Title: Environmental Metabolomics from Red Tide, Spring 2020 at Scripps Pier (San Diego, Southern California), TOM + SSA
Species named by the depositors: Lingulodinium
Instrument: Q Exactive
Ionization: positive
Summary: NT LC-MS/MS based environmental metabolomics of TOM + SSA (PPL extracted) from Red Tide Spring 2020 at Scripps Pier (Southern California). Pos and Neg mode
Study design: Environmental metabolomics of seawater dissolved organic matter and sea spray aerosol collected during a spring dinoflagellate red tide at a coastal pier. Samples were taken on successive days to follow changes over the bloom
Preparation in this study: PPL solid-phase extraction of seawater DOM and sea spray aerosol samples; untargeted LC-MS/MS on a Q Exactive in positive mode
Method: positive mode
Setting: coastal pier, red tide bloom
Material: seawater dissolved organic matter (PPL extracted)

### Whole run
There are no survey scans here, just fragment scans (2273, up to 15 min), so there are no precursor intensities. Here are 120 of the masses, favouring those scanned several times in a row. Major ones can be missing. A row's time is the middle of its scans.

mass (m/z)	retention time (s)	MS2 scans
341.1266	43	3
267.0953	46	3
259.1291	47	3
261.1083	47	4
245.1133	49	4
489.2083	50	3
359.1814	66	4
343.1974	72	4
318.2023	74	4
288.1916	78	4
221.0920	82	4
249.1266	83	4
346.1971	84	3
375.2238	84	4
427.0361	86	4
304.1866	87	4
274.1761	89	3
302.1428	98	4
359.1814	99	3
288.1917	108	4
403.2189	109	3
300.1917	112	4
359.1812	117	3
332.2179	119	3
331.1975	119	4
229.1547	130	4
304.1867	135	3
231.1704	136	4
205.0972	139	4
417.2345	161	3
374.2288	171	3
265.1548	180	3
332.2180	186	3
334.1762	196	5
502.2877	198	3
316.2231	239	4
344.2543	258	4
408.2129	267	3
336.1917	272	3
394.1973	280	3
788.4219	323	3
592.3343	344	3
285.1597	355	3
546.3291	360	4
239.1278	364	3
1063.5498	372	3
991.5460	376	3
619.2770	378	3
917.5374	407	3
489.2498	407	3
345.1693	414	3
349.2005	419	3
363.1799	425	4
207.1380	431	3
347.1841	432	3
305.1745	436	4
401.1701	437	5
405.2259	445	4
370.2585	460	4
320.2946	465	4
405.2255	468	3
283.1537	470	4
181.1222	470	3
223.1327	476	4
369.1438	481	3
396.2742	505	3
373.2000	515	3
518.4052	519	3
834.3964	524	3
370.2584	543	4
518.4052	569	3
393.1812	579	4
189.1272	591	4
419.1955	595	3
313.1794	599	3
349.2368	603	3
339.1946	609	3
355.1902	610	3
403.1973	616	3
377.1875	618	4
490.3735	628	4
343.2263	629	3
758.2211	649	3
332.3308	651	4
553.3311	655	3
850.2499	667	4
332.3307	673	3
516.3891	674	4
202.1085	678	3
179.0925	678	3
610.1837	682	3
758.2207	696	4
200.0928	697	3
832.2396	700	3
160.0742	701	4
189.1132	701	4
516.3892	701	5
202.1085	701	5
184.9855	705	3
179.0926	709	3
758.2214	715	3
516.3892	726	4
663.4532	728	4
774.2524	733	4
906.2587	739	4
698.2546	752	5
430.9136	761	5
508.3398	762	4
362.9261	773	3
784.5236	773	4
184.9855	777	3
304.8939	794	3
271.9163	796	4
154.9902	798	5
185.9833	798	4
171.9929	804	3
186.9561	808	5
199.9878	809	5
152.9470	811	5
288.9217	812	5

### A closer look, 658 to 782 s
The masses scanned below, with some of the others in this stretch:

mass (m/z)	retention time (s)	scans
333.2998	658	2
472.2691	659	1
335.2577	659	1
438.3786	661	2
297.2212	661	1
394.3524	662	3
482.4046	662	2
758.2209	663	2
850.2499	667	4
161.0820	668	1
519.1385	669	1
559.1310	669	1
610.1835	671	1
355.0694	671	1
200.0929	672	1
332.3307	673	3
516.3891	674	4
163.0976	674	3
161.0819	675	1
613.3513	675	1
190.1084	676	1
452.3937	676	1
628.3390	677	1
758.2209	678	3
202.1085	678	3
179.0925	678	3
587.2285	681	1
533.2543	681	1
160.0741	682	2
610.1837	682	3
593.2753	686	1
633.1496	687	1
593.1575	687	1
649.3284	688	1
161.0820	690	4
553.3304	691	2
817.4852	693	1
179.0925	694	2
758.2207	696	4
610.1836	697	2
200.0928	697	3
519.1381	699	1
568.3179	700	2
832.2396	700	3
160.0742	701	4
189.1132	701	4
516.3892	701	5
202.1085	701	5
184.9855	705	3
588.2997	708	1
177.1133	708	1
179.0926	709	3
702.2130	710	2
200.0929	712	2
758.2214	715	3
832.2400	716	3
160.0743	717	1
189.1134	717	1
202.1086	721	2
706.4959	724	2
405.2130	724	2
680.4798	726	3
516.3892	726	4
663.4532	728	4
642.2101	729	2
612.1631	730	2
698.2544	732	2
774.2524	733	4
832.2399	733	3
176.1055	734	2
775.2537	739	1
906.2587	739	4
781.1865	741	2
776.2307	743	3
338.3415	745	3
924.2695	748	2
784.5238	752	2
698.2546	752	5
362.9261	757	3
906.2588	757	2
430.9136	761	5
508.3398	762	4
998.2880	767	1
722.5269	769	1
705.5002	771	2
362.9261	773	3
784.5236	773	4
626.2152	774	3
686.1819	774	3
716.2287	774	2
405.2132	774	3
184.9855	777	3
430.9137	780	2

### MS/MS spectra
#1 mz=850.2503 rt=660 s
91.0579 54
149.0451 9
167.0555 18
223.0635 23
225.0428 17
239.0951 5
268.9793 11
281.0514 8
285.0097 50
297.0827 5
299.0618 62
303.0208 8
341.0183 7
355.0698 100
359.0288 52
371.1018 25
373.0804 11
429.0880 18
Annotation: Likely siloxane background ion. Estimated probability 0.95.

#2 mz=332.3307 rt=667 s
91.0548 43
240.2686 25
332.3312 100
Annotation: Benzyl-dimethyl-tetradecylammonium, CCCCCCCCCCCCCC[N+](C)(C)Cc1ccccc1 or a close isomer (C23H42N, [M]+). Estimated probability 0.97.
Structure candidates for C23H42N [M]+, most likely first: Benzyl-dimethyl-tetradecylammonium, CCCCCCCCCCCCCC[N+](C)(C)Cc1ccccc1: 0.48; other: 0.52
Peak assignments: m/z 91.0548 C7H7+; m/z 240.2686 C16H34N+; m/z 332.3312 C23H42N+ (precursor)

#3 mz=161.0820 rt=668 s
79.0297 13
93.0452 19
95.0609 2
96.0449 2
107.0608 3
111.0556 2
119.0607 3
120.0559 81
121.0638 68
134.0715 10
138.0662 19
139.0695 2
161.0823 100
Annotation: Composition C8H9N4+; not identified further. Estimated probability 1.00.
Peak assignments: m/z 79.0297 C4H3N2+; m/z 93.0452 C5H5N2+; m/z 107.0608 C6H7N2+; m/z 119.0607 C7H7N2+; m/z 120.0559 C6H6N3+; m/z 121.0638 C6H7N3+•; m/z 134.0715 C7H8N3+; m/z 161.0823 C8H9N4+ (precursor)

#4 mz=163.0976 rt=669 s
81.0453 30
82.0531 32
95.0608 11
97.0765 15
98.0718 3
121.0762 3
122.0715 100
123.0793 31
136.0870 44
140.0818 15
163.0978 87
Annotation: Composition C8H11N4+; not identified further. Estimated probability 1.00.
Peak assignments: m/z 81.0453 C4H5N2+; m/z 95.0608 C5H7N2+; m/z 97.0765 C5H9N2+; m/z 122.0715 C6H8N3+; m/z 123.0793 C6H9N3+•; m/z 136.0870 C7H10N3+; m/z 163.0978 C8H11N4+ (precursor)

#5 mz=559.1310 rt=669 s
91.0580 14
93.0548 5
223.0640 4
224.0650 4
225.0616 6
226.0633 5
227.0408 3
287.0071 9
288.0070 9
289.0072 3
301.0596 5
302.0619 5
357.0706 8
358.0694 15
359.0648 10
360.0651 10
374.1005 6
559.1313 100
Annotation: Low-mass fragments fit 93.0548 C3H9O3+. Tentative formulas, best first: C25H27N4O7S2+ 0.10.

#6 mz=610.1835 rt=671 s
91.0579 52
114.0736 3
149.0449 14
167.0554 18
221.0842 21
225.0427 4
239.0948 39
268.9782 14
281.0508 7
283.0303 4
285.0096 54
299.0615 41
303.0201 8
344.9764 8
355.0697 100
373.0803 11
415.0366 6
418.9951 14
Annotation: Likely siloxane background ion. Estimated probability 0.95.

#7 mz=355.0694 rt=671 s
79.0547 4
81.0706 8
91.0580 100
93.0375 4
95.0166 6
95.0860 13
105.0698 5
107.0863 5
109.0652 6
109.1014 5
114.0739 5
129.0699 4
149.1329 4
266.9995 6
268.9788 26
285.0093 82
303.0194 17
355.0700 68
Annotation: Low-mass fragments fit 109.0652 C7H9O+, 95.0860 C7H11+, 81.0706 C6H9+.

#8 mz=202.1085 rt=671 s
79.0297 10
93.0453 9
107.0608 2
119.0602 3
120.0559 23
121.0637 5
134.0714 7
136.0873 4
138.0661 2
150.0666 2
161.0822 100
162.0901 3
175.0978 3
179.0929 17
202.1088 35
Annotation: Composition C10H12N5+; not identified further. Estimated probability 0.99.
Peak assignments: m/z 79.0297 C4H3N2+; m/z 93.0453 C5H5N2+; m/z 120.0559 C6H6N3+; m/z 134.0714 C7H8N3+; m/z 161.0822 C8H9N4+; m/z 202.1088 C10H12N5+ (precursor)

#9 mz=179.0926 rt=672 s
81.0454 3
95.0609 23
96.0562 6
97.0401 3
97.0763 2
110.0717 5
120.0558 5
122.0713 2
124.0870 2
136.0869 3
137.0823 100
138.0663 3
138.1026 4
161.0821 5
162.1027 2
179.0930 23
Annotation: Composition C8H11N4O+; not identified further. Estimated probability 1.00.
Peak assignments: m/z 95.0609 C5H7N2+; m/z 96.0562 C4H6N3+; m/z 110.0717 C5H8N3+; m/z 120.0558 C6H6N3+; m/z 137.0823 C6H9N4+; m/z 161.0821 C8H9N4+; m/z 179.0930 C8H11N4O+ (precursor)

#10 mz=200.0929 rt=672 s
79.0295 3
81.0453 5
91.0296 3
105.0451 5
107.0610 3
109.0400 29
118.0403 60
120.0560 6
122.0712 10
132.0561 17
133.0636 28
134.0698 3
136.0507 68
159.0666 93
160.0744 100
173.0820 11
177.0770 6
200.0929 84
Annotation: Composition C10H10N5+; not identified further. Estimated probability 0.93.
Peak assignments: m/z 81.0453 C4H5N2+; m/z 105.0451 C6H5N2+; m/z 118.0403 C6H4N3+; m/z 120.0560 C6H6N3+; m/z 122.0712 C6H8N3+; m/z 132.0561 C7H6N3+; m/z 133.0636 C7H7N3+•; m/z 159.0666 C8H7N4+; m/z 160.0744 C8H8N4+•; m/z 173.0820 C9H9N4+; m/z 200.0929 C10H10N5+ (precursor)

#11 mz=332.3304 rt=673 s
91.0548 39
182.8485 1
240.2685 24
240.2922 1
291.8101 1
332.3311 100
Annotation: Benzyl-dimethyl-tetradecylammonium, CCCCCCCCCCCCCC[N+](C)(C)Cc1ccccc1 or a close isomer (C23H42N, [M]+). Estimated probability 0.97. Likely class: Benzene and substituted derivatives.
Peak assignments: m/z 91.0548 C7H7+; m/z 240.2685 C16H34N+; m/z 332.3311 C23H42N+ (precursor)

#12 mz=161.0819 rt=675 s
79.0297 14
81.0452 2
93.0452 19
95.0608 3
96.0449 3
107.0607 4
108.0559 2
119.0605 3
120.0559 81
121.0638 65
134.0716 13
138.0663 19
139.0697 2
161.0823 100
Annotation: Composition C8H9N4+; not identified further. Estimated probability 1.00.
Peak assignments: m/z 79.0297 C4H3N2+; m/z 93.0452 C5H5N2+; m/z 107.0607 C6H7N2+; m/z 120.0559 C6H6N3+; m/z 121.0638 C6H7N3+•; m/z 134.0716 C7H8N3+; m/z 161.0823 C8H9N4+ (precursor)

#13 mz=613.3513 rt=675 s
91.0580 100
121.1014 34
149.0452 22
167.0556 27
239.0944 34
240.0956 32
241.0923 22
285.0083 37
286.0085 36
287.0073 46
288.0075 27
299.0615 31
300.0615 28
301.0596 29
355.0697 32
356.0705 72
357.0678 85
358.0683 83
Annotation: Low-mass fragments fit 149.0452 C5H9O5+, 121.1014 C9H13+.

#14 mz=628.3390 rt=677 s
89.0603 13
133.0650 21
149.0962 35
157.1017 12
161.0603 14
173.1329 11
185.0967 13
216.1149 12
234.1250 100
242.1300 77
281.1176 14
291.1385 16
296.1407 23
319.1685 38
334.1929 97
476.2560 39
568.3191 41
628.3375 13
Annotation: Losses from the precursor: C2H4O2 to 568.3191. Tentative formulas, best first: C35H51NO7P+ 0.74. If right, neutral C35H50NO7P, [M+H]+. Assuming C35H51NO7P+: fragments: 568.3191 C33H47NO5P+, 476.2560 C26H39NO5P+, 319.1685 C15H28O5P+, 296.1407 C15H23NO3P+, 291.1385 C20H19O2+, 281.1176 C18H17O3+, 234.1250 C10H21NO3P+, 185.0967 C13H13O+, 173.1329 C13H17+, 161.0603 C10H9O2+, 157.1017 C12H13+, 149.0962 C10H13O+, 133.0650 C9H9O+.

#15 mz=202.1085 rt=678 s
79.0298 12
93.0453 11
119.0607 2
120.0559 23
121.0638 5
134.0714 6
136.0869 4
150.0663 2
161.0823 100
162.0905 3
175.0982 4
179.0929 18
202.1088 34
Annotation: Composition C10H12N5+; not identified further. Estimated probability 0.99.
Peak assignments: m/z 79.0298 C4H3N2+; m/z 93.0453 C5H5N2+; m/z 120.0559 C6H6N3+; m/z 134.0714 C7H8N3+; m/z 161.0823 C8H9N4+; m/z 202.1088 C10H12N5+ (precursor)

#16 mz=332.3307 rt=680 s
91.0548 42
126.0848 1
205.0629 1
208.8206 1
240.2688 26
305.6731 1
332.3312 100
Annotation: Composition C23H42N+; not identified further. Estimated probability 1.00.
Peak assignments: m/z 91.0548 C7H7+; m/z 240.2688 C16H34N+; m/z 332.3312 C23H42N+ (precursor)

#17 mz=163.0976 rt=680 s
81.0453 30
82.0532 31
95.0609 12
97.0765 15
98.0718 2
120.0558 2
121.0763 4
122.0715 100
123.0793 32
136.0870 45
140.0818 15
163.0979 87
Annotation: Composition C8H11N4+; not identified further. Estimated probability 1.00.
Peak assignments: m/z 81.0453 C4H5N2+; m/z 95.0609 C5H7N2+; m/z 97.0765 C5H9N2+; m/z 121.0763 C7H9N2+; m/z 122.0715 C6H8N3+; m/z 123.0793 C6H9N3+•; m/z 136.0870 C7H10N3+; m/z 163.0979 C8H11N4+ (precursor)

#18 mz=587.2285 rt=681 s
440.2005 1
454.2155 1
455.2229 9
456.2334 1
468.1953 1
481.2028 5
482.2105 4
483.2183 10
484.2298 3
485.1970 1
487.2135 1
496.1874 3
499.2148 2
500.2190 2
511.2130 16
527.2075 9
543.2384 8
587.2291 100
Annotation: Ion C35H31N4O5+, likely [M+H]+ of C35H30N4O5; structure open. Estimated probability 0.74.
Structure candidates for C35H30N4O5 [M+H]+, most likely first: C=CC1=C(C)c2cc3[nH]c(c(C=CC(=O)O)c3C)c3c4nc(cc5[nH]c(cc1n2)c(C)c5C=C)C(C)=C4C(=O)C3C(=O)OC: 0.44; other: 0.56
Peak assignments: m/z 456.2334 C33H30NO+; m/z 484.2298 C34H30NO2+; m/z 485.1970 C31H25N4O2+; m/z 487.2135 C31H27N4O2+; m/z 496.1874 C29H26N3O5+; m/z 499.2148 C32H27N4O2+; m/z 511.2130 C33H27N4O2+; m/z 527.2075 C33H27N4O3+; m/z 543.2384 C34H31N4O3+; m/z 587.2291 C35H31N4O5+ (precursor)

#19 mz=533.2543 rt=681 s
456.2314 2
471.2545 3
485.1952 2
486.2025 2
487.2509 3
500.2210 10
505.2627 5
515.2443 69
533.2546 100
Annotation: Ion C33H33N4O3+, likely [M+H]+ of C33H32N4O3; structure open. Estimated probability 0.81.
Peak assignments: m/z 471.2545 C32H31N4+; m/z 487.2509 C32H31N4O+; m/z 500.2210 C32H28N4O2+•; m/z 515.2443 C33H31N4O2+; m/z 533.2546 C33H33N4O3+ (precursor)

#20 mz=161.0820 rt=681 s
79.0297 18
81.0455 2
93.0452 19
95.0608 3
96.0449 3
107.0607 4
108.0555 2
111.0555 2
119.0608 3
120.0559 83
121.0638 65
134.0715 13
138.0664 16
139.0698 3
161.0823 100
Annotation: Composition C8H9N4+; not identified further. Estimated probability 1.00.
Peak assignments: m/z 79.0297 C4H3N2+; m/z 93.0452 C5H5N2+; m/z 107.0607 C6H7N2+; m/z 120.0559 C6H6N3+; m/z 121.0638 C6H7N3+•; m/z 134.0715 C7H8N3+; m/z 161.0823 C8H9N4+ (precursor)

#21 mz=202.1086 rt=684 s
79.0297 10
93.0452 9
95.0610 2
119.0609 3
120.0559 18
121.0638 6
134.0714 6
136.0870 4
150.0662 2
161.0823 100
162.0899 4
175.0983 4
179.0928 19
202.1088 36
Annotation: Composition C10H12N5+; not identified further. Estimated probability 0.99.
Peak assignments: m/z 79.0297 C4H3N2+; m/z 93.0452 C5H5N2+; m/z 120.0559 C6H6N3+; m/z 134.0714 C7H8N3+; m/z 161.0823 C8H9N4+; m/z 175.0983 C9H11N4+; m/z 202.1088 C10H12N5+ (precursor)

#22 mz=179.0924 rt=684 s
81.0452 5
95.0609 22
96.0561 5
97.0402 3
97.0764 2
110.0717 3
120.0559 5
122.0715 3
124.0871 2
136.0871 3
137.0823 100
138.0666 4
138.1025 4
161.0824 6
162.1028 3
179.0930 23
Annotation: Composition C8H11N4O+; not identified further. Estimated probability 1.00.
Peak assignments: m/z 81.0452 C4H5N2+; m/z 95.0609 C5H7N2+; m/z 96.0561 C4H6N3+; m/z 120.0559 C6H6N3+; m/z 137.0823 C6H9N4+; m/z 138.0666 C6H8N3O+; m/z 161.0824 C8H9N4+; m/z 179.0930 C8H11N4O+ (precursor)

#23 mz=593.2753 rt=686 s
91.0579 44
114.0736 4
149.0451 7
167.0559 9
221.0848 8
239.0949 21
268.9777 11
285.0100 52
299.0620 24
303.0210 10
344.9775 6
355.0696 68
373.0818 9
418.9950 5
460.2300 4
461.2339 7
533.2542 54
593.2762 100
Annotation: Tentative composition C35H37N4O5+.

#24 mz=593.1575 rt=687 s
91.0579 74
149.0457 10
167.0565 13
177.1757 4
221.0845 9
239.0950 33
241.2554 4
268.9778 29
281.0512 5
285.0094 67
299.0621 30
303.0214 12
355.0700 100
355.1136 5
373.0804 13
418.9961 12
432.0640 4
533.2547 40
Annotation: Likely siloxane background ion. Estimated probability 0.95.

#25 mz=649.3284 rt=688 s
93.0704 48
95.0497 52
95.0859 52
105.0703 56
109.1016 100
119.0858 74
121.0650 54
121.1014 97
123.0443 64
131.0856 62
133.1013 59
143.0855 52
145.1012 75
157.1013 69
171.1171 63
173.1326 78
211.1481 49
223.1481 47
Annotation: Low-mass fragments fit 173.1326 C13H17+, 171.1171 C13H15+, 157.1013 C12H13+, 145.1012 C11H13+, 143.0855 C11H11+, 133.1013 C10H13+, 131.0856 C10H11+, 123.0443 C7H7O2+, 121.1014 C9H13+, 121.0650 C8H9O+, 119.0858 C9H11+, 109.1016 C8H13+, 105.0703 C8H9+, 95.0859 C7H11+, 95.0497 C6H7O+, 93.0704 C7H9+. Tentative formulas, best first: C38H50O7P+ 0.40; C27H53O17+ 0.17; C28H49N4O13+ 0.11.

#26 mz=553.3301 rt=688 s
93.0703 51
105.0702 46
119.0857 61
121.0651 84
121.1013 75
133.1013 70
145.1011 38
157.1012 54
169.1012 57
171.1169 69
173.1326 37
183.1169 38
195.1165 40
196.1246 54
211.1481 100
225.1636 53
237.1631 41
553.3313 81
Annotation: Tentative formulas, best first: C37H45O4+ 0.70. If right, neutral C37H44O4, [M+H]+. Assuming C37H45O4+: peaks explained: 225.1636 C17H21+, 211.1481 C16H19+, 195.1165 C15H15+, 183.1169 C14H15+, 173.1326 C13H17+, 171.1169 C13H15+, 169.1012 C13H13+, 157.1012 C12H13+, 145.1011 C11H13+, 133.1013 C10H13+, 121.1013 C9H13+, 121.0651 C8H9O+, 119.0857 C9H11+, 105.0702 C8H9+, 93.0703 C7H9+.

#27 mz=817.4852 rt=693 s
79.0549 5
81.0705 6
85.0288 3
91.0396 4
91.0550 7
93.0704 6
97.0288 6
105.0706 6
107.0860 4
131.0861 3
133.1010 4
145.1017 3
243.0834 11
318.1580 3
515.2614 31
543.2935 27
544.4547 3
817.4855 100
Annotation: Low-mass fragments fit 145.1017 C11H13+, 133.1010 C10H13+, 131.0861 C10H11+, 107.0860 C8H11+, 105.0706 C8H9+, 97.0288 C5H5O2+, 93.0704 C7H9+, 91.0550 C7H7+, 91.0396 C3H7O3+, 85.0288 C4H5O2+, 81.0705 C6H9+, 79.0549 C6H7+. Often a marker: 91.0550 (benzyl or tropylium); isomers are possible.

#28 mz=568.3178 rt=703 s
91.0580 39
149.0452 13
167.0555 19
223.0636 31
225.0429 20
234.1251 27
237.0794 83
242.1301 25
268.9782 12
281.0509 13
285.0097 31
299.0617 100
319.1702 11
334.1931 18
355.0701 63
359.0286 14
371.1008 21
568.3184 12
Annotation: Unknown.

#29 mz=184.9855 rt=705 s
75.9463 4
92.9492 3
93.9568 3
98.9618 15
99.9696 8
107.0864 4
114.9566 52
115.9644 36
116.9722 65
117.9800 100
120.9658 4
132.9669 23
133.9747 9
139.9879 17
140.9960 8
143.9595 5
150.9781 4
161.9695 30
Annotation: Likely inorganic or metal-containing ion. Estimated probability 0.80.

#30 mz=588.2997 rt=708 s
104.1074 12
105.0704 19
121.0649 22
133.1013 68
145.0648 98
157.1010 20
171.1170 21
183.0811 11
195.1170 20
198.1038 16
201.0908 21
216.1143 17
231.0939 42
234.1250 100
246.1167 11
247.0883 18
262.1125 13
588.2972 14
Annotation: Low-mass fragments fit 171.1170 C13H15+, 157.1010 C12H13+, 133.1013 C10H13+, 121.0649 C8H9O+, 105.0704 C8H9+, 104.1074 C5H14NO+.

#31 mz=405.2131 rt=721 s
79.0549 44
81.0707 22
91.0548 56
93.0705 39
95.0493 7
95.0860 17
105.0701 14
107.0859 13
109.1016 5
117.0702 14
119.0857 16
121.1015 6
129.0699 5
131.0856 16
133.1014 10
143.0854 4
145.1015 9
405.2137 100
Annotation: Tentative composition C20H29N4O5+. This spectrum alone may not be enough to confirm it. Estimated probability 0.62.
Peak assignments: m/z 79.0549 C6H7+; m/z 81.0707 C6H9+; m/z 91.0548 C7H7+; m/z 93.0705 C7H9+; m/z 95.0493 C6H7O+; m/z 95.0860 C7H11+; m/z 105.0701 C8H9+; m/z 107.0859 C8H11+; m/z 109.1016 C8H13+; m/z 117.0702 C9H9+; m/z 119.0857 C9H11+; m/z 121.1015 C9H13+; m/z 129.0699 C10H9+; m/z 131.0856 C10H11+; m/z 133.1014 C10H13+; m/z 143.0854 C11H11+; m/z 145.1015 C11H13+; m/z 405.2137 C20H29N4O5+ (precursor)

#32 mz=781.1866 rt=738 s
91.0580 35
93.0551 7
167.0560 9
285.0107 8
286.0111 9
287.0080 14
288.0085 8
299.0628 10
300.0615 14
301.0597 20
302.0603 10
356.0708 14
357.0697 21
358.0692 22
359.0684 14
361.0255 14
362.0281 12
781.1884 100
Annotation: Low-mass fragments fit 93.0551 C3H9O3+.

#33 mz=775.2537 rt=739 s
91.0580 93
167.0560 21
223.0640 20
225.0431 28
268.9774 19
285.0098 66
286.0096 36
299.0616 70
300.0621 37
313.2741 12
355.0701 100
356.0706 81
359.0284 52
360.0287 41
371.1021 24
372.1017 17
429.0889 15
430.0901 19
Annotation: Likely siloxane background ion. Estimated probability 0.95.

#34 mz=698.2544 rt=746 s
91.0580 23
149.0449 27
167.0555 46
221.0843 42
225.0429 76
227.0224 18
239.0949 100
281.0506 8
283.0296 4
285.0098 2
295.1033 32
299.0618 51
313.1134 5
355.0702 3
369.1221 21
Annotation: Likely siloxane background ion. Estimated probability 0.95.

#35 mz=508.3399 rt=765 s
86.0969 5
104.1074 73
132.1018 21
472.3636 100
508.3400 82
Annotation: Losses from the precursor: HCl to 472.3636. Low-mass fragments fit 132.1018 C6H14NO2+, 104.1074 C5H14NO+, 86.0969 C5H12N+. Often a marker: 104.1074 (choline); isomers are possible.

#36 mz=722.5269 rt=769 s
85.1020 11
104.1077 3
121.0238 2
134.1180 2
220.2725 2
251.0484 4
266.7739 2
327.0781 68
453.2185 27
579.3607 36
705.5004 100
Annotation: Tentative composition C45H73NO4P+. Estimated probability 0.51.
Structure candidates for C45H69O4P [M+NH4]+, most likely first: tris(4-nonylphenyl) phosphate, CCCCCCCCCc1ccc(OP(=O)(Oc2ccc(CCCCCCCCC)cc2)Oc2ccc(CCCCCCCCC)cc2)cc1: 0.20; tris(2-nonylphenyl) phosphate, CCCCCCCCCc1ccccc1OP(=O)(Oc1ccccc1CCCCCCCCC)Oc1ccccc1CCCCCCCCC: 0.05; (3-nonylphenyl) bis(4-nonylphenyl) phosphate, CCCCCCCCCc1ccc(OP(=O)(Oc2ccc(CCCCCCCCC)cc2)Oc2cccc(CCCCCCCCC)c2)cc1: 0.03; CC(C)CCCCCCc1ccc(OP(=O)(Oc2ccc(CCCCCCC(C)C)cc2)Oc2ccc(CCCCCCC(C)C)cc2)cc1 (in silico): 0.03; other: 0.69
Peak assignments: m/z 85.1020 C6H13+; m/z 327.0781 C18H16O4P+; m/z 453.2185 C27H34O4P+; m/z 579.3607 C36H52O4P+; m/z 705.5004 C45H70O4P+

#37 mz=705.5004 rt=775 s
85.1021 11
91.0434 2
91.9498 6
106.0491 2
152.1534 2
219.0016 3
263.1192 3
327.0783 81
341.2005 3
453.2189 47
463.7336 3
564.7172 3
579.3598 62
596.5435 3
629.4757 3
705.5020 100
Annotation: Tentative composition C45H70O4P+. Estimated probability 0.67.
Structure candidates for C45H69O4P [M+H]+, most likely first: tris(2-nonylphenyl) phosphate, CCCCCCCCCc1ccccc1OP(=O)(Oc1ccccc1CCCCCCCCC)Oc1ccccc1CCCCCCCCC: 0.09; tris[2-(7-methyloctyl)phenyl] phosphate, CC(C)CCCCCCc1ccccc1OP(=O)(Oc1ccccc1CCCCCCC(C)C)Oc1ccccc1CCCCCCC(C)C: 0.07; tris(4-nonylphenyl) phosphate, CCCCCCCCCc1ccc(OP(=O)(Oc2ccc(CCCCCCCCC)cc2)Oc2ccc(CCCCCCCCC)cc2)cc1: 0.07; CCCCCCC(C)(C)c1ccc(OP(=O)(Oc2ccc(C(C)(C)CCCCCC)cc2)Oc2ccc(C(C)(C)CCCCCC)cc2)cc1 (in silico): 0.04; other: 0.73
Peak assignments: m/z 85.1021 C6H13+; m/z 327.0783 C18H16O4P+; m/z 453.2189 C27H34O4P+; m/z 579.3598 C36H52O4P+; m/z 705.5020 C45H70O4P+ (precursor)

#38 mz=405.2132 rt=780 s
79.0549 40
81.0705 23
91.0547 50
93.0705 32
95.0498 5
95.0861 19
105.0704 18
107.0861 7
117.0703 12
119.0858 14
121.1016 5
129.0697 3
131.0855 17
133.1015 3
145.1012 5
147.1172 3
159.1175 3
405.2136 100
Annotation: Tentative composition C20H29N4O5+. This spectrum alone may not be enough to confirm it. Estimated probability 0.55.
Peak assignments: m/z 79.0549 C6H7+; m/z 81.0705 C6H9+; m/z 91.0547 C7H7+; m/z 93.0705 C7H9+; m/z 95.0498 C6H7O+; m/z 95.0861 C7H11+; m/z 105.0704 C8H9+; m/z 107.0861 C8H11+; m/z 117.0703 C9H9+; m/z 119.0858 C9H11+; m/z 121.1016 C9H13+; m/z 129.0697 C10H9+; m/z 131.0855 C10H11+; m/z 133.1015 C10H13+; m/z 145.1012 C11H13+; m/z 147.1172 C11H15+; m/z 159.1175 C12H15+; m/z 405.2136 C20H29N4O5+ (precursor)

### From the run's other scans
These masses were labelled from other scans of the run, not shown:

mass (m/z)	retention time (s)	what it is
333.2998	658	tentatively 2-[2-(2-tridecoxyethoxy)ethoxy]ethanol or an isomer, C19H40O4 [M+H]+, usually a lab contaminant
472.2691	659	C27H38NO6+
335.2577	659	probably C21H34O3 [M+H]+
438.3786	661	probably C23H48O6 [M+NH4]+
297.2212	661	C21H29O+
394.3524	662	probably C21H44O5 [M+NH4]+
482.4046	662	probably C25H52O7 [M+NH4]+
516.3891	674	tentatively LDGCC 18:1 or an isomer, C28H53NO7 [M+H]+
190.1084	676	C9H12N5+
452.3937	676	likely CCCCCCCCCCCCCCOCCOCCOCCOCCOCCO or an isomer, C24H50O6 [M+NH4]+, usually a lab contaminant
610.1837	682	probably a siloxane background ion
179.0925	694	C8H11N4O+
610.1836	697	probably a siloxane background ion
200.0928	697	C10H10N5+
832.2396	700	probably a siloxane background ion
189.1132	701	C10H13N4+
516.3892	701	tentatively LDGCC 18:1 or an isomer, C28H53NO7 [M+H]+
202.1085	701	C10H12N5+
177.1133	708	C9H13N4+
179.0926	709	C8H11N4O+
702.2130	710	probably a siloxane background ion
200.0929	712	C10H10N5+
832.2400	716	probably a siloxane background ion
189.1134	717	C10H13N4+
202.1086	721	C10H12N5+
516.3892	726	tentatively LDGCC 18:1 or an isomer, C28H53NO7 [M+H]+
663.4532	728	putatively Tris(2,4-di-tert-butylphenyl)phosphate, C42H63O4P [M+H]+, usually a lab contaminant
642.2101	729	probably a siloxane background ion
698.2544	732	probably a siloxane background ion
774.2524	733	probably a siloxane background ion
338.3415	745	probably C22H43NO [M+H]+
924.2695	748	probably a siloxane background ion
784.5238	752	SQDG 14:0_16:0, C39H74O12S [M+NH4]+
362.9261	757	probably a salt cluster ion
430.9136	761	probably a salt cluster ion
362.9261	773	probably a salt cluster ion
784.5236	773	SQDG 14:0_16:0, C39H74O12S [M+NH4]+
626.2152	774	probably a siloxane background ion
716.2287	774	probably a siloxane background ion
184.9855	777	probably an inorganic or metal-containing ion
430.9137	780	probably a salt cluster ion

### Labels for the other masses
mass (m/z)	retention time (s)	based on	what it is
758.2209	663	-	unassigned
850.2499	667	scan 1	probably a siloxane background ion
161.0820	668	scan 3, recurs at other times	C8H9N4+ (perhaps background, or a peak's tail)
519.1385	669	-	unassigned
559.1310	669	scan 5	unassigned
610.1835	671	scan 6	probably a siloxane background ion
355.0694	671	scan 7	unassigned
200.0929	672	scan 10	C10H10N5+
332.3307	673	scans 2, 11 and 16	Benzyl-dimethyl-tetradecylammonium or an isomer, C23H42N [M]+, usually a lab contaminant
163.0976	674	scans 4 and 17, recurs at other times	C8H11N4+ (perhaps background, or a peak's tail)
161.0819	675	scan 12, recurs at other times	C8H9N4+ (perhaps background, or a peak's tail)
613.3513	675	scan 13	unassigned
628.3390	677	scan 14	unassigned
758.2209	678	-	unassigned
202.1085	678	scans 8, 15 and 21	C10H12N5+
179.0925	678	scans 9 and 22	C8H11N4O+
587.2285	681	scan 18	probably C35H30N4O5 [M+H]+
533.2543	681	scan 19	probably C33H32N4O3 [M+H]+
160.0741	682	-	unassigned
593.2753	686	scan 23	tentatively C35H37N4O5+
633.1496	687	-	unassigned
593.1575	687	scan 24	probably a siloxane background ion
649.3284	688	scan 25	unassigned
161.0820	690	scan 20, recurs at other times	C8H9N4+ (perhaps background, or a peak's tail)
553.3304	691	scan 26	unassigned
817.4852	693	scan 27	unassigned
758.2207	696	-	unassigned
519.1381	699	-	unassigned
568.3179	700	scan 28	unassigned
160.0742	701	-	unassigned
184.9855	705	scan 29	probably an inorganic or metal-containing ion
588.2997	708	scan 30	unassigned
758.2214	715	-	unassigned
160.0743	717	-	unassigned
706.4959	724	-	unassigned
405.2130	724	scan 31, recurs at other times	tentatively C20H29N4O5+ (perhaps background, or a peak's tail)
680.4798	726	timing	probably [M+NH4]+ of the molecule that gives 663.4532 (putatively Tris(2,4-di-tert-butylphenyl)phosphate), usually a lab contaminant
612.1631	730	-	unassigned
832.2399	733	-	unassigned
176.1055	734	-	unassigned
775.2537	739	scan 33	probably a siloxane background ion
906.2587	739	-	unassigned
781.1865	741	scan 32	unassigned
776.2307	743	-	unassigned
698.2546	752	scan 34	probably a siloxane background ion
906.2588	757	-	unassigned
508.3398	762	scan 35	unassigned
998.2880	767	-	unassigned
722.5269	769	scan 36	tentatively C45H73NO4P+
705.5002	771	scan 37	tentatively C45H70O4P+
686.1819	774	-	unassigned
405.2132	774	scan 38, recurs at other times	tentatively C20H29N4O5+ (perhaps background, or a peak's tail)

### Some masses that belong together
- At 728 s, 2 masses probably come from one molecule, putatively Tris(2,4-di-tert-butylphenyl)phosphate (C42H63O4P), usually a lab contaminant: 663.4532 [M+H]+ and 680.4798 [M+NH4]+.